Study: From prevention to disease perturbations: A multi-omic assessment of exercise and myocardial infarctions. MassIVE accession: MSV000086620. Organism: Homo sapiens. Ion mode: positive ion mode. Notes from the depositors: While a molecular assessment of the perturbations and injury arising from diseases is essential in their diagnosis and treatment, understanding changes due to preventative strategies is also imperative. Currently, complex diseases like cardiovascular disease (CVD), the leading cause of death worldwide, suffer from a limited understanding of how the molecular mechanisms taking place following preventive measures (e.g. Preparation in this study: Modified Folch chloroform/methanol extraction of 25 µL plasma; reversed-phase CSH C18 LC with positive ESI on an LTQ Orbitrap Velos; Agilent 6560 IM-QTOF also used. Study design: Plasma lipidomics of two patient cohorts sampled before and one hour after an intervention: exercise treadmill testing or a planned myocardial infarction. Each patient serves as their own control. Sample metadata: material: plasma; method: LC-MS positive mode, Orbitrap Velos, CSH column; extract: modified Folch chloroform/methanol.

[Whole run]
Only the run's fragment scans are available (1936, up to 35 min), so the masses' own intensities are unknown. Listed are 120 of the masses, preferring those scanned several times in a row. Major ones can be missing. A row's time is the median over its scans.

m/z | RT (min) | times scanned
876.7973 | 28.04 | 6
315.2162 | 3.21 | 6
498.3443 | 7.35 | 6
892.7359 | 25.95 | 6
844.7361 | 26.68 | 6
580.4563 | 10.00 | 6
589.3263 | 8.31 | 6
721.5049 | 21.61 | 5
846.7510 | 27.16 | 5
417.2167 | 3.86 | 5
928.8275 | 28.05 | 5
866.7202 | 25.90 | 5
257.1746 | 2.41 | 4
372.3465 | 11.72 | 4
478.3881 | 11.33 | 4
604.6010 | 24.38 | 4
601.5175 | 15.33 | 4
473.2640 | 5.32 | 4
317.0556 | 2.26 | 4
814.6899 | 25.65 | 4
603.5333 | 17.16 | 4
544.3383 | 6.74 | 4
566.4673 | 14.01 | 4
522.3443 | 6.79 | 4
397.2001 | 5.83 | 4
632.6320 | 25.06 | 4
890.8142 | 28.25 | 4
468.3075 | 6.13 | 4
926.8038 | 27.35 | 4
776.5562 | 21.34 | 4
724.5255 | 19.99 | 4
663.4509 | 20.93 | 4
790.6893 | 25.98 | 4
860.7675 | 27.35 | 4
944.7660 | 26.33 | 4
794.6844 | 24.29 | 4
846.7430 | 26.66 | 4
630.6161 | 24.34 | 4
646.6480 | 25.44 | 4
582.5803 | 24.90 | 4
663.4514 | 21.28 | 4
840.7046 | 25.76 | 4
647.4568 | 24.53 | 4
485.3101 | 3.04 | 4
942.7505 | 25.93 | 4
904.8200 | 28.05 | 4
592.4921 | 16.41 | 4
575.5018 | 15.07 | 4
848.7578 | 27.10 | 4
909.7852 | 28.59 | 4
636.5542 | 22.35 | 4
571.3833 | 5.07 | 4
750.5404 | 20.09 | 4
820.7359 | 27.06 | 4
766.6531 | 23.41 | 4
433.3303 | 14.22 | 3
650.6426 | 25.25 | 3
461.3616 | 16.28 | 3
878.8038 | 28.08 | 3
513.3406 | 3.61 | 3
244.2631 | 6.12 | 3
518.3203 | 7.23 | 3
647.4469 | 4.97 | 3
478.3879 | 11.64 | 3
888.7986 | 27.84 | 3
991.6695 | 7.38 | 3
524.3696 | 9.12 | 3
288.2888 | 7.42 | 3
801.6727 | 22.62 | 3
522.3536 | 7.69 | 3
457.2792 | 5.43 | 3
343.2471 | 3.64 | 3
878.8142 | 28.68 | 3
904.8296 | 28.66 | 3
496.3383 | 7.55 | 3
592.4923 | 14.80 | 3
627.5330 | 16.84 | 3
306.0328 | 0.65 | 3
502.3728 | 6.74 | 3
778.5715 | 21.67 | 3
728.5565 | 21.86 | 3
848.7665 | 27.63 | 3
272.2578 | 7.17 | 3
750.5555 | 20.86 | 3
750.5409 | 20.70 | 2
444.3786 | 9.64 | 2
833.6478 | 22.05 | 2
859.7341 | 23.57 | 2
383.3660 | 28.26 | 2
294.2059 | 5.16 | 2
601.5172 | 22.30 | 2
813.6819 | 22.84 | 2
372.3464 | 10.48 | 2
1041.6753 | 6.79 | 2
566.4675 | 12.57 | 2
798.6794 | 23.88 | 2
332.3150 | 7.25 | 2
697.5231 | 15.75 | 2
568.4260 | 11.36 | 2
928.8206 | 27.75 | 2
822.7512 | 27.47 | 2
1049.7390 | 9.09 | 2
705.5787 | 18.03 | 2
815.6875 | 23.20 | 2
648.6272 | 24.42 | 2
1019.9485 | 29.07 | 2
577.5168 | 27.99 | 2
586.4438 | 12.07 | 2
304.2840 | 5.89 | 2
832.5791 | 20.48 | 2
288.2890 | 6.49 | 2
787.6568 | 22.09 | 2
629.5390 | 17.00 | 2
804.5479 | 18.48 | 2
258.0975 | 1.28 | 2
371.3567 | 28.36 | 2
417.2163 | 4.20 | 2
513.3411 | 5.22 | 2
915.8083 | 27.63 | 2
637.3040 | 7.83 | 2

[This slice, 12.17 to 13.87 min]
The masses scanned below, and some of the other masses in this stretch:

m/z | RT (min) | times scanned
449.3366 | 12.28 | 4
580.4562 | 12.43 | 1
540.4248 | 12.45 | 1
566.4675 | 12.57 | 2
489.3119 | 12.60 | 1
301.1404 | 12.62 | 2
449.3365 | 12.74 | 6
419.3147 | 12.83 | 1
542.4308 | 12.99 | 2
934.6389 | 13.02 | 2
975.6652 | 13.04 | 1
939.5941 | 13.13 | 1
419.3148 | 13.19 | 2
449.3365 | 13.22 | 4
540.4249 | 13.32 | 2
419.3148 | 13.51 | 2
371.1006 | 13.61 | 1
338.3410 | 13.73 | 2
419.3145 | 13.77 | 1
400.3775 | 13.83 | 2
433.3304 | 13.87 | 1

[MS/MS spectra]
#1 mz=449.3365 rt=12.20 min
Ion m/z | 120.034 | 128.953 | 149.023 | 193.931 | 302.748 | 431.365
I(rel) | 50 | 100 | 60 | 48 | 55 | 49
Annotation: Ion formula probably C26H45N2O4+. This scan alone may not settle the call.

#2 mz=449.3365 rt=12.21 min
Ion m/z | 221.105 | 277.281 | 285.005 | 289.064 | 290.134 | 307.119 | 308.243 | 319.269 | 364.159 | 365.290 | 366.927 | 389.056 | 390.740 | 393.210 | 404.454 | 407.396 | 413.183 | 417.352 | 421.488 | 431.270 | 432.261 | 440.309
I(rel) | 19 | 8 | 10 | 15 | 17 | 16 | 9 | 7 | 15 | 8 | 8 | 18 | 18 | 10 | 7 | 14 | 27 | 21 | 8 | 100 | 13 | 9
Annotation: Ion formula probably C26H45N2O4+. This scan alone may not settle the call. Some main peaks are unassigned, so the spectrum may be mixed.

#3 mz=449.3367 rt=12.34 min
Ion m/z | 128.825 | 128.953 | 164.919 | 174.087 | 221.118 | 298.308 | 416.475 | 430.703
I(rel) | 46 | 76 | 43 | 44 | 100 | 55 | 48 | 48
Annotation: Ion formula probably C26H45N2O4+. This scan alone may not settle the call.

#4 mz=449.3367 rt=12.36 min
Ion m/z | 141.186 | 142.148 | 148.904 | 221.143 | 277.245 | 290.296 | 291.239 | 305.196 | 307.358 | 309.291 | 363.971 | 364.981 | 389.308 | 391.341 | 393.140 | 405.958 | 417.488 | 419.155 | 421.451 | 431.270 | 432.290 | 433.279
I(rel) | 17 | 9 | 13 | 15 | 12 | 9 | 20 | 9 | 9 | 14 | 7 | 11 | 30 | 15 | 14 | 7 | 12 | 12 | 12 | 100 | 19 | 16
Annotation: Ion formula probably C26H45N2O4+. This scan alone may not settle the call. Some main peaks are unassigned, so the spectrum may be mixed.

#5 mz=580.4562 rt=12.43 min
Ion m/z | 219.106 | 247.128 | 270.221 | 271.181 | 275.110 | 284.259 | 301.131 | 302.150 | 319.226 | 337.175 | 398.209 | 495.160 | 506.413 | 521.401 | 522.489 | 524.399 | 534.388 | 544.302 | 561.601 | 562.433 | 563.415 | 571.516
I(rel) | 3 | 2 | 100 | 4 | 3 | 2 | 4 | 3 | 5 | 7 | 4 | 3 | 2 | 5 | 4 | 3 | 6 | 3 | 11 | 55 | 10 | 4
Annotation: Ion formula probably C34H62NO6+. This scan alone may not settle the call.
Peak formulas, by exact mass:
319.226 = C20H31O3+
270.221 = C19H28N+

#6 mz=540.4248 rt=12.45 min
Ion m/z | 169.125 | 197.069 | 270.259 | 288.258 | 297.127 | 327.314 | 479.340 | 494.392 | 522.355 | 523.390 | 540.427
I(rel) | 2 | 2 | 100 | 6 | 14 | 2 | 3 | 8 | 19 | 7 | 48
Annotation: Ion formula C31H58NO6+; adduct and structure open. This scan alone may not settle the call. Some main peaks are unassigned, so the spectrum may be mixed.

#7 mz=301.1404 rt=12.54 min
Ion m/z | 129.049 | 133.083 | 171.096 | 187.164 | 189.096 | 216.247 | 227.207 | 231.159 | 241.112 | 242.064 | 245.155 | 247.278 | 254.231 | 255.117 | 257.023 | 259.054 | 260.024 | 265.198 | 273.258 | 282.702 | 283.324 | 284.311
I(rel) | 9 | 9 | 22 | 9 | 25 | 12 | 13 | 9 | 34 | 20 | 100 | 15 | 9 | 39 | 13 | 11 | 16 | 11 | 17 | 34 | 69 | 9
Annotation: Ion formula probably C16H22NaO4+. This scan alone may not settle the call.

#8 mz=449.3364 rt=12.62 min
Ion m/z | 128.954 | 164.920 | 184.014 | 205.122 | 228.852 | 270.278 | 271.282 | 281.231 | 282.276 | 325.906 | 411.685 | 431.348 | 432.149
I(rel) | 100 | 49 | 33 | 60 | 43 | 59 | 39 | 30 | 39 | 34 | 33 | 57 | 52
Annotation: Ion formula probably C26H45N2O4+. This scan alone may not settle the call.

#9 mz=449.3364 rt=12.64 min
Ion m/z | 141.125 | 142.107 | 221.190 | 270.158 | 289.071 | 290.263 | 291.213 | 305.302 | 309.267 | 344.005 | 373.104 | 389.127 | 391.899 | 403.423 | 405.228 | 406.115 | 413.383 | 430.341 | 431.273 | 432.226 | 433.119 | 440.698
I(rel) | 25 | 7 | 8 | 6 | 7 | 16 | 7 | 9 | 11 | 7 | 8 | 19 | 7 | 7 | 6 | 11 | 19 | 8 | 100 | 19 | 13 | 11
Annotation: Ion formula probably C26H45N2O4+. This scan alone may not settle the call. Some main peaks are unassigned, so the spectrum may be mixed.

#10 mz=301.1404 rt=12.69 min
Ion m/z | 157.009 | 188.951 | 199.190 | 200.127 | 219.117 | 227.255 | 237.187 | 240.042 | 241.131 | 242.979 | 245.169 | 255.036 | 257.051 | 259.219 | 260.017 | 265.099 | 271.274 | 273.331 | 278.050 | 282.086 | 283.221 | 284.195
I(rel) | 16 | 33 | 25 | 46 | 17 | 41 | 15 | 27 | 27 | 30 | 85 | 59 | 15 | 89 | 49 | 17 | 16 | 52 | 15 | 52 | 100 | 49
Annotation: Ion formula probably C16H22NaO4+. This scan alone may not settle the call.

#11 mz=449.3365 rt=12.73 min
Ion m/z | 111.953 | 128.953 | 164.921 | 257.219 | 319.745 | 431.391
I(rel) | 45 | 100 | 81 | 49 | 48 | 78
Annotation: Ion formula probably C26H45N2O4+. This scan alone may not settle the call.

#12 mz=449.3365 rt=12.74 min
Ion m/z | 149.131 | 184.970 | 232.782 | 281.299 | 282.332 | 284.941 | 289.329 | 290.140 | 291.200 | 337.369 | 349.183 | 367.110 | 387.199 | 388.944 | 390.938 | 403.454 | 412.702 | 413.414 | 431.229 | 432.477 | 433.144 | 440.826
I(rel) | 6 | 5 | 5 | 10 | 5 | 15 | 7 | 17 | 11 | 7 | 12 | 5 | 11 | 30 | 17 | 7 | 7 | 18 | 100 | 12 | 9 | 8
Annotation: Ion formula probably C26H45N2O4+. This scan alone may not settle the call. Some main peaks are unassigned, so the spectrum may be mixed.

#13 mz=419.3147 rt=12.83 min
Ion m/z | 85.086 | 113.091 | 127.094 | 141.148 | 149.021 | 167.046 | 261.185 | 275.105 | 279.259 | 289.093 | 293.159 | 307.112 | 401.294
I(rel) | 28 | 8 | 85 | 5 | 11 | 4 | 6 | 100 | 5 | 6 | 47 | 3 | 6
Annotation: Ion formula probably C26H43O4+. This scan alone may not settle the call. Some main peaks are unassigned, so the spectrum may be mixed.

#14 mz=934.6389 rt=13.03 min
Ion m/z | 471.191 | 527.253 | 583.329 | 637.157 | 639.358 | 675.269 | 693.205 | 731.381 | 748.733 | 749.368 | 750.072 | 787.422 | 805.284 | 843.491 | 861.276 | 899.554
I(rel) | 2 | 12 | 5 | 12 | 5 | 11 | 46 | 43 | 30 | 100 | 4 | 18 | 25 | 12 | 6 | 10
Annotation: Ion formula probably C56H88NO10+. This scan alone may not settle the call. Some main peaks are unassigned, so the spectrum may be mixed.

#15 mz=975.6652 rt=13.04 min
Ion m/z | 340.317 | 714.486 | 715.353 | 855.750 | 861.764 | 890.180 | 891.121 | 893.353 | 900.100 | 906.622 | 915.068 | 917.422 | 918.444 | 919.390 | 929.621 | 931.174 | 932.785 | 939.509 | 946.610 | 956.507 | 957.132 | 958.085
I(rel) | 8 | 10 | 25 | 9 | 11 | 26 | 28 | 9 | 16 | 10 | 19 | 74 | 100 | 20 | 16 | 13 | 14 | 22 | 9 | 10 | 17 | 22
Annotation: Ion formula probably C58H91N2O10+. Another ion of the same compound would help confirm this. Some main peaks are unassigned, so the spectrum may be mixed.

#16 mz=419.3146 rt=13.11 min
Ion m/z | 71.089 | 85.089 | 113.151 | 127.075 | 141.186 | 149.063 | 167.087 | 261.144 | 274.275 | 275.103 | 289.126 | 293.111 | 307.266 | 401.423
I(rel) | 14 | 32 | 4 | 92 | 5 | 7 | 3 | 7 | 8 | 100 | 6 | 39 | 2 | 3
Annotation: Ion formula probably C26H43O4+. This scan alone may not settle the call. Some main peaks are unassigned, so the spectrum may be mixed.

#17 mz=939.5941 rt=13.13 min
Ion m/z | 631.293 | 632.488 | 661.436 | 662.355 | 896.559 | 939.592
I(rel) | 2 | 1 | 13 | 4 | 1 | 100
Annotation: Ion formula probably C56H84NaO10+. Another ion of the same compound would help confirm this.

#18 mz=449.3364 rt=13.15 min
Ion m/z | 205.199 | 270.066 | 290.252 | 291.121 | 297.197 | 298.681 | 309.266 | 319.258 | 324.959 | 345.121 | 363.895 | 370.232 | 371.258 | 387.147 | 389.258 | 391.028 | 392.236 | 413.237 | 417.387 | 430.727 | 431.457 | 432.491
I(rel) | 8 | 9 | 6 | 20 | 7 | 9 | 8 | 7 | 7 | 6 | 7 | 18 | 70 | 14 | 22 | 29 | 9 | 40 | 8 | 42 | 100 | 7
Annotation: Ion formula probably C26H45N2O4+. This scan alone may not settle the call. Some main peaks are unassigned, so the spectrum may be mixed.

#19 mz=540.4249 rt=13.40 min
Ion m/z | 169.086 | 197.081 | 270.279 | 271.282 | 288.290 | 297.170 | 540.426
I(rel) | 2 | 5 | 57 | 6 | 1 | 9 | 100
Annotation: Ion C31H58NO6+; neutral C31H57NO6, RDBE 4; structure open.
Peak formulas, by exact mass:
540.426 = C31H58NO6+ (precursor)
297.170 = C16H25O5+
270.279 = C17H36NO+
197.081 = C10H13O4+

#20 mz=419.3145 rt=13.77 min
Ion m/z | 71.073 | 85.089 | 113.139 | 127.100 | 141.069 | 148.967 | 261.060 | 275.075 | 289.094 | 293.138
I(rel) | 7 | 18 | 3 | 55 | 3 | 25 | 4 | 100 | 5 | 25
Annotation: Ion formula C26H43O4+; adduct and structure open. This scan alone may not settle the call. Some main peaks are unassigned, so the spectrum may be mixed.

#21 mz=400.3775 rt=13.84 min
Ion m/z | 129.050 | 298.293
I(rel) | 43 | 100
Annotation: Ion formula C24H50NO3+; adduct and structure open. This scan alone may not settle the call. Some main peaks are unassigned, so the spectrum may be mixed.

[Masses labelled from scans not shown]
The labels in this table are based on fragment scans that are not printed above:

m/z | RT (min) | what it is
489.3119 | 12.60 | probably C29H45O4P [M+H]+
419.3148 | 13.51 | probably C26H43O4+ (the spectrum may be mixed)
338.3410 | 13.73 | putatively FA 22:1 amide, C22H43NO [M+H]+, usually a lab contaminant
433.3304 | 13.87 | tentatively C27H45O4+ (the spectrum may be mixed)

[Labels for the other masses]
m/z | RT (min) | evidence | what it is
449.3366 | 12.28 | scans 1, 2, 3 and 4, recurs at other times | tentatively C26H45N2O4+ (perhaps background, or a peak's tail)
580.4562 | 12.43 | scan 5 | tentatively C34H62NO6+
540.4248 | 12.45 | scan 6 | probably C31H58NO6+ (the spectrum may be mixed)
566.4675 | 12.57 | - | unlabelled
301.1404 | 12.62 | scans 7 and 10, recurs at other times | tentatively C16H22NaO4+ (perhaps background, or a peak's tail)
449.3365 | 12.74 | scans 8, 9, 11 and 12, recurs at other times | tentatively C26H45N2O4+ (perhaps background, or a peak's tail)
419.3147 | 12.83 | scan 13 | tentatively C26H43O4+ (the spectrum may be mixed)
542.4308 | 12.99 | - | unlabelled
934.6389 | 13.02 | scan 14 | tentatively C56H88NO10+ (the spectrum may be mixed)
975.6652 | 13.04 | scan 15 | tentatively C58H91N2O10+ (the spectrum may be mixed)
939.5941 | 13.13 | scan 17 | tentatively C56H84NaO10+
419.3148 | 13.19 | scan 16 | tentatively C26H43O4+ (the spectrum may be mixed)
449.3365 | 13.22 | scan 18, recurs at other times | tentatively C26H45N2O4+ (the spectrum may be mixed) (perhaps background, or a peak's tail)
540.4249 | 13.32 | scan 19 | C31H58NO6+
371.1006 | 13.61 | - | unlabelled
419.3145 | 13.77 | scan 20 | probably C26H43O4+ (the spectrum may be mixed)
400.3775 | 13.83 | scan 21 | probably C24H50NO3+ (the spectrum may be mixed)